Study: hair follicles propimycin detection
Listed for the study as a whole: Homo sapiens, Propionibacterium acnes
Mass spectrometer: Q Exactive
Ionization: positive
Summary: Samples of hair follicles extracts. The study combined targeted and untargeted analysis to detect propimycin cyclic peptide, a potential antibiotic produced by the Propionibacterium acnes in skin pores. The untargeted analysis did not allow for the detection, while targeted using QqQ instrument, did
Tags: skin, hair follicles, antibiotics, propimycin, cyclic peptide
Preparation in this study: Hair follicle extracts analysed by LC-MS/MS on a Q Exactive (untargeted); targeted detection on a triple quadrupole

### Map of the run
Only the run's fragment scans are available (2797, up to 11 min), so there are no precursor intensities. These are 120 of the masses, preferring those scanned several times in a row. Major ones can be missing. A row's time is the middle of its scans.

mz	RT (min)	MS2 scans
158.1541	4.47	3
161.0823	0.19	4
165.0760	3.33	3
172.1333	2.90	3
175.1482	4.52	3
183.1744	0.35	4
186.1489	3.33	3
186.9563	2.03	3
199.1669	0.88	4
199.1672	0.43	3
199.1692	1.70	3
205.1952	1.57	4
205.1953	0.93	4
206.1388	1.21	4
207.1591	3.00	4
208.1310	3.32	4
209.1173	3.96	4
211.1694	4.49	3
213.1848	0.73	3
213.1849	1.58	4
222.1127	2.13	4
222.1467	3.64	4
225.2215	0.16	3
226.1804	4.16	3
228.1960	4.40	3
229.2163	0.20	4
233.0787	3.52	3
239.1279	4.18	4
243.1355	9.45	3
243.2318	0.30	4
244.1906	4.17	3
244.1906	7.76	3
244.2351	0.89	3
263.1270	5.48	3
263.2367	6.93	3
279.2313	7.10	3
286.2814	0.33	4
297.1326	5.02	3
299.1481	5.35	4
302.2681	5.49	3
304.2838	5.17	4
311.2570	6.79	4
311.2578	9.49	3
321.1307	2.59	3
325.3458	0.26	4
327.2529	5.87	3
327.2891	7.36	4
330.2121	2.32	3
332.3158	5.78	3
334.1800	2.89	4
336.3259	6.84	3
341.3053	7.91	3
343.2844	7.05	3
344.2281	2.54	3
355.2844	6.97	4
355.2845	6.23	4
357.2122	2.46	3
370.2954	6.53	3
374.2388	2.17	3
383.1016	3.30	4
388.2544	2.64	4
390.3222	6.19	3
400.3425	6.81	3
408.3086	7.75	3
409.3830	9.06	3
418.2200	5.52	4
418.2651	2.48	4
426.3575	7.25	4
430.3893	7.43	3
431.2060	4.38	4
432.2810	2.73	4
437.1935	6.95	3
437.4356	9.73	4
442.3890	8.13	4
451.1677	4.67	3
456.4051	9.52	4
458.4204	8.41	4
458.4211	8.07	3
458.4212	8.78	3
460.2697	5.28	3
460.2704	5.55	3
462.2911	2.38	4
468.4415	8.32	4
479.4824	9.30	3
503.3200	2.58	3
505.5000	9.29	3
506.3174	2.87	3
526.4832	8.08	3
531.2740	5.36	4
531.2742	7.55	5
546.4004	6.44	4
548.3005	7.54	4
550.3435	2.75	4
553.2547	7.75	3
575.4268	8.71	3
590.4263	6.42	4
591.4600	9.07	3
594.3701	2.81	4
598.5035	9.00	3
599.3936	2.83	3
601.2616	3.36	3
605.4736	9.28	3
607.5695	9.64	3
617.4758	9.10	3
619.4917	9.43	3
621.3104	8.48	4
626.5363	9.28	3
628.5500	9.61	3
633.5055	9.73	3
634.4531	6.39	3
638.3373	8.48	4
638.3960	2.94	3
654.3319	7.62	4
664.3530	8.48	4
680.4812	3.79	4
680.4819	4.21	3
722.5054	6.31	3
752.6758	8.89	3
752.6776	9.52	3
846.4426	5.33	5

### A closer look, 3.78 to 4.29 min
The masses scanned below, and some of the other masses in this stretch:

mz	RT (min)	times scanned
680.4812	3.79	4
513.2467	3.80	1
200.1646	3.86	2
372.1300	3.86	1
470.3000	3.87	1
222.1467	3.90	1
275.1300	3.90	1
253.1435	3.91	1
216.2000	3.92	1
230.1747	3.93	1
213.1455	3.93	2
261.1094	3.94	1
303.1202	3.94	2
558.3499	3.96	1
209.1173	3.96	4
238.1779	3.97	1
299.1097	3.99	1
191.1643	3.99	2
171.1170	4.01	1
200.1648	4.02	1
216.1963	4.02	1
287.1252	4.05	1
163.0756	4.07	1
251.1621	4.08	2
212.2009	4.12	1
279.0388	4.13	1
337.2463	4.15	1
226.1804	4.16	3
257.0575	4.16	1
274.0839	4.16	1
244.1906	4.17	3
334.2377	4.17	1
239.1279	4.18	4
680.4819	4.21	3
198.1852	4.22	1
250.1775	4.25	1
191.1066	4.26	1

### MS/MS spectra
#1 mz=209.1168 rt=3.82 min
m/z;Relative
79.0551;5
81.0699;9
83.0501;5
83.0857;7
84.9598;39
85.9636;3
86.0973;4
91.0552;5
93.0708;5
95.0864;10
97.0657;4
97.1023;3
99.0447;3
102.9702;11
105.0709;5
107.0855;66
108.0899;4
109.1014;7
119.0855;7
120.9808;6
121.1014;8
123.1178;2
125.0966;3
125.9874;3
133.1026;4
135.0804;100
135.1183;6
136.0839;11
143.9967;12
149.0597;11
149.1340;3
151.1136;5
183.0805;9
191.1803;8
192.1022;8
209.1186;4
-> The ion is C12H17O3+.
Peak assignments:
209.1186 C12H17O3+ precursor
149.0597 C9H9O2+
135.0804 C9H11O+
119.0855 C9H11+
109.1014 C8H13+
107.0855 C8H11+
95.0864 C7H11+
93.0708 C7H9+
91.0552 C7H7+
83.0857 C6H11+
83.0501 C5H7O+
81.0699 C6H9+
79.0551 C6H7+

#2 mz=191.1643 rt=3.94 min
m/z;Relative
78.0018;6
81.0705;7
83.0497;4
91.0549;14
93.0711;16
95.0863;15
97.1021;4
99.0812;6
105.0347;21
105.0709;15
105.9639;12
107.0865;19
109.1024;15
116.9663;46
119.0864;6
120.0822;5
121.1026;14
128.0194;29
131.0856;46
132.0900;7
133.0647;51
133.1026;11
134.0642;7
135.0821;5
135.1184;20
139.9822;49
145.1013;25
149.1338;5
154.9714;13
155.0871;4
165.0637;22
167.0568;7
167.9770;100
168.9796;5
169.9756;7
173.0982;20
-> Tentative composition C10H23O3+. The call may need more than this one scan. Some main peaks are unassigned, so the spectrum may be mixed.

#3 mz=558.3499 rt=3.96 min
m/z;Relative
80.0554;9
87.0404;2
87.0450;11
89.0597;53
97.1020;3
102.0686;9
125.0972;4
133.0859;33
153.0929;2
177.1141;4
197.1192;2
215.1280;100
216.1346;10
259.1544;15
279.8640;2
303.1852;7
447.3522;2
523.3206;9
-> Ion C25H52NO12+, likely [M+NH4]+ of C25H48O12; structure open.
Peak assignments:
259.1544 C13H23O5+
215.1280 C11H19O4+
133.0859 C6H13O3+
89.0597 C4H9O2+
87.0450 C4H7O2+
Ranked candidates for C25H48O12 [M+NH4]+:
O=C(O)CCCCCCCC(=O)OCCOCCOCCOCCOCCOCCOCCOCCO (in silico) (0.13)
O=C(CCCCCCCC(=O)OCCOCCOCCOCCO)OCCOCCOCCOCCO (in silico) (0.09)
something else (0.78)

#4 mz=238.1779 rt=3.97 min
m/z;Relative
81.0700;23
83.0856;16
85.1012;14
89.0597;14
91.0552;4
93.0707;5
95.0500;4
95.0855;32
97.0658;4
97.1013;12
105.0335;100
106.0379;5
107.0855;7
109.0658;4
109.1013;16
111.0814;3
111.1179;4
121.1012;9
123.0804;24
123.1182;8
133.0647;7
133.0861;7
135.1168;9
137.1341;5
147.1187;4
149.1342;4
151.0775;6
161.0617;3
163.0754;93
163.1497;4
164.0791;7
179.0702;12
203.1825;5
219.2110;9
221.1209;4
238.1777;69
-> The ion is C12H25NNaO2+. Another ion of the same compound would help confirm this.

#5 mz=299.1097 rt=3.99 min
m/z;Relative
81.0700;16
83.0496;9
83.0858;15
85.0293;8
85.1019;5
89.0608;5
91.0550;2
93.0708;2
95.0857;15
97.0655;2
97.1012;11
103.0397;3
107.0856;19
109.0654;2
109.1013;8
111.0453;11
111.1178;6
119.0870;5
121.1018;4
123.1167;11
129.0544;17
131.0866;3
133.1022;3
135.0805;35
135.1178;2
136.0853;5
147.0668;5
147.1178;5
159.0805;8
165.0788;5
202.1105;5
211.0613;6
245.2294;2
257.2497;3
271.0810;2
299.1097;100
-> Ion C12H20NaO7+, likely [M+Na]+ of C12H20O7; structure open. A better scan would help confirm this.
Peak assignments:
299.1097 C12H20NaO7+ precursor
211.0613 C10H11O5+
159.0805 C11H11O+
135.0805 C9H11O+
129.0544 C6H9O3+
111.1178 C8H15+
109.1013 C8H13+
109.0654 C7H9O+
107.0856 C8H11+
103.0397 C4H7O3+
97.1012 C7H13+
97.0655 C6H9O+
95.0857 C7H11+
93.0708 C7H9+
91.0550 C7H7+
85.1019 C6H13+
85.0293 C4H5O2+
83.0858 C6H11+
83.0496 C5H7O+
81.0700 C6H9+
Ranked candidates for C12H20O7 [M+Na]+:
3R-[3R-(3R-Hydroxybutyryloxy)-butyryloxy)buteric acid, CC(O)CC(=O)OC(C)CC(=O)OC(C)CC(=O)O (0.35)
something else (0.65)

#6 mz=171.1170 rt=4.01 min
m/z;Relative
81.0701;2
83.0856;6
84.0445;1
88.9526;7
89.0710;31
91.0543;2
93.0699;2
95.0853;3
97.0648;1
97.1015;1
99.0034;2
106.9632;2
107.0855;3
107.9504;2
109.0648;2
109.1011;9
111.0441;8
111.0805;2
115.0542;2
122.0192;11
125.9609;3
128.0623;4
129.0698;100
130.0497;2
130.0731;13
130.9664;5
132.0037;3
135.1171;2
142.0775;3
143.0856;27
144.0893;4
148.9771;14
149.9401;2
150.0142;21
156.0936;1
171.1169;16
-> The ion is C13H15+.
Peak assignments:
171.1169 C13H15+ precursor
143.0856 C11H11+
129.0698 C10H9+
83.0856 C6H11+

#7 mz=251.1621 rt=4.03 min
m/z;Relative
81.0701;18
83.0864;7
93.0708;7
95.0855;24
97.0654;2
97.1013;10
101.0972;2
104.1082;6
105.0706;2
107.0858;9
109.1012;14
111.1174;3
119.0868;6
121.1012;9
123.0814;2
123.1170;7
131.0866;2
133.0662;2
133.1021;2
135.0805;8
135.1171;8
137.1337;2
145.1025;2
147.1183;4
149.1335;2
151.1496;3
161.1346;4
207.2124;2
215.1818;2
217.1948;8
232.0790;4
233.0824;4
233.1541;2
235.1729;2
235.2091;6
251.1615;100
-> Low-mass fragments fit 111.1174 C8H15+, 109.1012 C8H13+, 97.1013 C7H13+, 97.0654 C6H9O+, 95.0855 C7H11+, 83.0864 C6H11+, 81.0701 C6H9+. No confident formula. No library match.

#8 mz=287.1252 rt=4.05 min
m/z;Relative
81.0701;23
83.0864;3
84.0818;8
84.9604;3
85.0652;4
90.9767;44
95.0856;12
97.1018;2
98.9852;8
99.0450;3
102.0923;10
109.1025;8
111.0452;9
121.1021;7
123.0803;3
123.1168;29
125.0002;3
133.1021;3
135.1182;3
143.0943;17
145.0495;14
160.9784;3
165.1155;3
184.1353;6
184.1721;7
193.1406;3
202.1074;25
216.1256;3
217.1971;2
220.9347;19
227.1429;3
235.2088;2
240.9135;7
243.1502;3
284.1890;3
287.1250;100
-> Low-mass fragments fit 95.0856 C7H11+, 85.0652 C5H9O+, 83.0864 C6H11+, 81.0701 C6H9+. No confident formula. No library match.

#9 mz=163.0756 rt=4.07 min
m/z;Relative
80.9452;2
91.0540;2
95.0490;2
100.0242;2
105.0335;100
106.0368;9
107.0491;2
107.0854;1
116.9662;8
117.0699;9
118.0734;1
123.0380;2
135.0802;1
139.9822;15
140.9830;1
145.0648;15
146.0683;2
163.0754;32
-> The ion is C10H11O2+.
Peak assignments:
163.0754 C10H11O2+ precursor
145.0648 C10H9O+
117.0699 C9H9+
105.0335 C7H5O+
Ranked candidates for C10H10O2 [M+H]+:
Allyl benzoate, C=CCOC(=O)c1ccccc1 (0.29)
Benzoylacetone, CC(=O)CC(=O)c1ccccc1 (0.17)
something else (0.54)

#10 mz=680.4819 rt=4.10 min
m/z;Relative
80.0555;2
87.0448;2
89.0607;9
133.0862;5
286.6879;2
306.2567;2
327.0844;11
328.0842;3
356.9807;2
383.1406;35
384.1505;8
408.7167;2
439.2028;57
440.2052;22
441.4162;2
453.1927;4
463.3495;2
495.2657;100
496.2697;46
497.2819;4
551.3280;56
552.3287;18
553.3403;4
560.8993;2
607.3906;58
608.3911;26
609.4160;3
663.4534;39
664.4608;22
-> [M+NH4]+ of C42H63O4P, probably Tris(2,4-di-tert-butylphenyl)phosphate, CC(C)(C)c1ccc(OP(=O)(Oc2ccc(C(C)(C)C)cc2C(C)(C)C)Oc2ccc(C(C)(C)C)cc2C(C)(C)C)c(C(C)(C)C)c1.
Peak assignments:
664.4608 C42H65O4P+•
663.4534 C42H64O4P+
607.3906 C38H56O4P+
551.3280 C34H48O4P+
495.2657 C30H40O4P+
439.2028 C26H32O4P+
383.1406 C22H24O4P+
Ranked candidates for C42H63O4P [M+NH4]+:
Tris(2,4-di-tert-butylphenyl)phosphate, CC(C)(C)c1ccc(OP(=O)(Oc2ccc(C(C)(C)C)cc2C(C)(C)C)Oc2ccc(C(C)(C)C)cc2C(C)(C)C)c(C(C)(C)C)c1 (0.85)
something else (0.15)

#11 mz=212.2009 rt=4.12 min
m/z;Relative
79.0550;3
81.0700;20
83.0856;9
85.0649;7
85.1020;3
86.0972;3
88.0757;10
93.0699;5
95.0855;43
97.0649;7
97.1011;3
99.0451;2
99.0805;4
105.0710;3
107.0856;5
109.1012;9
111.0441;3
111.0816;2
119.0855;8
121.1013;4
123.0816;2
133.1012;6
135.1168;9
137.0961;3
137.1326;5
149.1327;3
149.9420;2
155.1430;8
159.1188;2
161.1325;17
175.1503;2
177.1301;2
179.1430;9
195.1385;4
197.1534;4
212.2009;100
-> The ion is C13H26NO+.
Peak assignments:
212.2009 C13H26NO+ precursor
155.1430 C10H19O+
149.1327 C11H17+
137.1326 C10H17+
109.1012 C8H13+
107.0856 C8H11+
99.0805 C6H11O+
97.1011 C7H13+
97.0649 C6H9O+
95.0855 C7H11+
93.0699 C7H9+
88.0757 C4H10NO+
86.0972 C5H12N+
85.1020 C6H13+
85.0649 C5H9O+
83.0856 C6H11+
81.0700 C6H9+
79.0550 C6H7+

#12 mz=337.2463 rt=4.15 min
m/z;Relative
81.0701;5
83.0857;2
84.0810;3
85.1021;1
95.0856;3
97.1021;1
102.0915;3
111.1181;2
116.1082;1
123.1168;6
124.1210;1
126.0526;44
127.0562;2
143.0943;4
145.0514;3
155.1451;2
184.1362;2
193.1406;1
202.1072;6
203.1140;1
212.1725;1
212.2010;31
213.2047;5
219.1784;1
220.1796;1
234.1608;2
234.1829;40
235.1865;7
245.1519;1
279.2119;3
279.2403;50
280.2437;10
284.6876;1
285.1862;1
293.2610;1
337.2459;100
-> [M+Na]+ of C17H34N2O3, probably 2-[3-(decanoylamino)propyl-dimethylazaniumyl]acetate, CCCCCCCCCC(=O)NCCC[N+](C)(C)CC(=O)[O-].
Peak assignments:
337.2459 C17H34N2NaO3+ precursor
279.2403 C15H32N2NaO+
234.1829 C13H25NNaO+
212.2010 C13H26NO+
126.0526 C4H9NNaO2+
102.0915 C5H12NO+
95.0856 C7H11+
84.0810 C5H10N+
83.0857 C6H11+
81.0701 C6H9+
Ranked candidates for C17H34N2O3 [M+Na]+:
2-[3-(decanoylamino)propyl-dimethylazaniumyl]acetate, CCCCCCCCCC(=O)NCCC[N+](C)(C)CC(=O)[O-] (0.70)
something else (0.30)

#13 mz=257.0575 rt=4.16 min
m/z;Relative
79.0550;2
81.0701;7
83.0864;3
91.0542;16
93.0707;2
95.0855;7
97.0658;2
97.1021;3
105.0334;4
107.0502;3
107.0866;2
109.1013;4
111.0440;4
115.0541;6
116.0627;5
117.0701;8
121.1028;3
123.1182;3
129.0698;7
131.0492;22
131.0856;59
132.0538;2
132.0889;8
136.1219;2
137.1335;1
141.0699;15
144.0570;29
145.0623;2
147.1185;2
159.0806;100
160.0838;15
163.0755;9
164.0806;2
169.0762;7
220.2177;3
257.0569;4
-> Tentative composition C11H14O5P+.
Peak assignments:
257.0569 C11H14O5P+ precursor
163.0755 C10H11O2+
159.0806 C11H11O+
144.0570 C10H8O+•
141.0699 C11H9+
131.0856 C10H11+
131.0492 C9H7O+
129.0698 C10H9+
117.0701 C9H9+
115.0541 C9H7+
111.0440 C6H7O2+
109.1013 C8H13+
95.0855 C7H11+
91.0542 C7H7+
81.0701 C6H9+

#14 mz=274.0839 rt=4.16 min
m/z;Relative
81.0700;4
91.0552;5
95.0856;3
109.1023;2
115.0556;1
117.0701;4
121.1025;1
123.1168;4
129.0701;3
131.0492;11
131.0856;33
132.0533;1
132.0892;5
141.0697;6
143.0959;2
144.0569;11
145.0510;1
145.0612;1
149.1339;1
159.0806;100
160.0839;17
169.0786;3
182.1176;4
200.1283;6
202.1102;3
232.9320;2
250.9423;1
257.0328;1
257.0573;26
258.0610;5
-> Tentative composition C11H17NO5P+.
Peak assignments:
257.0573 C11H14O5P+
141.0697 C11H9+
131.0856 C10H11+
131.0492 C9H7O+
117.0701 C9H9+
91.0552 C7H7+

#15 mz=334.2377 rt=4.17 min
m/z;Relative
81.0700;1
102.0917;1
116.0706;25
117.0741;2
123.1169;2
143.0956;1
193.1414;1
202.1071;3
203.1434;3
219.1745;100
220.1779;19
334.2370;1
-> Ion C20H32NO3+, likely [M+H]+ of C20H31NO3; structure open. Class: Carboxylic acids and derivatives.
Peak assignments:
334.2370 C20H32NO3+ precursor
219.1745 C15H23O+
116.0706 C5H10NO2+
Ranked candidates for C20H31NO3 [M+H]+:
CC(C)(C)c1cc(CN2CCCC2C(=O)O)cc(C(C)(C)C)c1O (in silico) (0.22)
something else (0.78)

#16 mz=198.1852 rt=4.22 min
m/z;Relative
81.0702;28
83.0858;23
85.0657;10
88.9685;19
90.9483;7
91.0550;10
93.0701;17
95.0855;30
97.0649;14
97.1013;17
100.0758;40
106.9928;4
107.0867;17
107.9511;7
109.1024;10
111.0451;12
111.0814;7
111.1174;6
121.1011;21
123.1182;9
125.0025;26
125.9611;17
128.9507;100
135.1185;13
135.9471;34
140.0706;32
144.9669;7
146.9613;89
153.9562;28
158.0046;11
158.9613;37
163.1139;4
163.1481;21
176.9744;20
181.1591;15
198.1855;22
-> The ion is C12H24NO+. Another ion of the same compound would help confirm this. Some main peaks are unassigned, so the spectrum may be mixed.

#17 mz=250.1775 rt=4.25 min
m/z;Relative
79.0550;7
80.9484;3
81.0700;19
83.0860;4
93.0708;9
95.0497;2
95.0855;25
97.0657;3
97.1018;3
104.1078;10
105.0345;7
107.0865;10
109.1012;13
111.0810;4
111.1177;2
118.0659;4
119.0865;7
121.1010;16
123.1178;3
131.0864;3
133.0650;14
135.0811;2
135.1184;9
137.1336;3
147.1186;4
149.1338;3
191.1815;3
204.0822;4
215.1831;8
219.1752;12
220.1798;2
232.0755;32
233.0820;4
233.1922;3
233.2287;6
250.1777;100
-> The ion is C13H25NNaO2+. Class: Fatty Acyls. Another ion of the same compound would help confirm this.
Peak assignments:
250.1777 C13H25NNaO2+ precursor
135.0811 C9H11O+
131.0864 C10H11+
111.1177 C8H15+
111.0810 C7H11O+
109.1012 C8H13+
107.0865 C8H11+
104.1078 C5H14NO+
97.1018 C7H13+
97.0657 C6H9O+
95.0855 C7H11+
95.0497 C6H7O+
93.0708 C7H9+
83.0860 C6H11+
81.0700 C6H9+
79.0550 C6H7+

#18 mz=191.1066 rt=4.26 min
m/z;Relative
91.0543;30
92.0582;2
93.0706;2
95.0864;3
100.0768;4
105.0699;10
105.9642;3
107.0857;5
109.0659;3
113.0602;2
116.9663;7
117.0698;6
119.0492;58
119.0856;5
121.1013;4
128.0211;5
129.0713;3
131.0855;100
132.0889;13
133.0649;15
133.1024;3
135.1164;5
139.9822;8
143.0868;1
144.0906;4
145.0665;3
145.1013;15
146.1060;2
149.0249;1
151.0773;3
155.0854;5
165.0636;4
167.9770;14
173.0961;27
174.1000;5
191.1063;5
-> The ion is C12H15O2+.
Peak assignments:
191.1063 C12H15O2+ precursor
173.0961 C12H13O+
155.0854 C12H11+
145.1013 C11H13+
133.0649 C9H9O+
131.0855 C10H11+
119.0856 C9H11+
119.0492 C8H7O+
117.0698 C9H9+
107.0857 C8H11+
105.0699 C8H9+
91.0543 C7H7+

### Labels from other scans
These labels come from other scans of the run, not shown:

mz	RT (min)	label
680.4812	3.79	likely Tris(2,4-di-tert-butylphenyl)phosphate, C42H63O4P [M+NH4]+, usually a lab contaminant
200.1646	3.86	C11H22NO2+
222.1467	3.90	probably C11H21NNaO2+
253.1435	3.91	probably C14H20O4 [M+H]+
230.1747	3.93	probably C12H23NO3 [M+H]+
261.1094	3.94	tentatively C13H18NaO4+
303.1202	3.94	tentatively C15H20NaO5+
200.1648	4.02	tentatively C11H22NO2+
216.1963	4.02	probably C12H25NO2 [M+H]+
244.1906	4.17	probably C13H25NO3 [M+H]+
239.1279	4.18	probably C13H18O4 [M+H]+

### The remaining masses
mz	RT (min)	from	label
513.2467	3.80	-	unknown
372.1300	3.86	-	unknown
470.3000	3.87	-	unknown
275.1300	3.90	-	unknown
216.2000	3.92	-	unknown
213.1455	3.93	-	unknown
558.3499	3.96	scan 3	probably C25H48O12 [M+NH4]+
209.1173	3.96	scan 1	C12H17O3+
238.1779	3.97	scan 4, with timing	probably [M+Na]+ of the molecule that gives 216.1963 (C12H25NO2)
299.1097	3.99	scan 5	probably C12H20O7 [M+Na]+
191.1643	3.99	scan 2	tentatively C10H23O3+ (the spectrum may be mixed)
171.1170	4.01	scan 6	C13H15+
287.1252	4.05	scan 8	unknown
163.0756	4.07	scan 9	C10H11O2+
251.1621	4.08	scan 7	unknown
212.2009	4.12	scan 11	C13H26NO+
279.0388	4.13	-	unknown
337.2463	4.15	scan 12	likely 2-[3-(decanoylamino)propyl-dimethylazaniumyl]acetate, C17H34N2O3 [M+Na]+, usually a lab contaminant
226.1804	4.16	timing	probably [M+H-H2O]+ of the molecule that gives 244.1906 (C13H25NO3)
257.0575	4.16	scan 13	tentatively C11H14O5P+
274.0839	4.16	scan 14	tentatively C11H17NO5P+
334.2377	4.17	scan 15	probably C20H31NO3 [M+H]+
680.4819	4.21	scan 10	likely Tris(2,4-di-tert-butylphenyl)phosphate, C42H63O4P [M+NH4]+, usually a lab contaminant
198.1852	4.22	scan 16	probably C12H24NO+ (the spectrum may be mixed)
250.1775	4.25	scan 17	probably C13H25NNaO2+
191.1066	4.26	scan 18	C12H15O2+

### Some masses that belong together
- At 4.02 min, 2 masses probably come from one molecule, C12H25NO2: 216.1963 [M+H]+ and 238.1779 [M+Na]+.
- At 4.17 min, 2 masses probably come from one molecule, C13H25NO3: 244.1906 [M+H]+ and 226.1804 [M+H-H2O]+.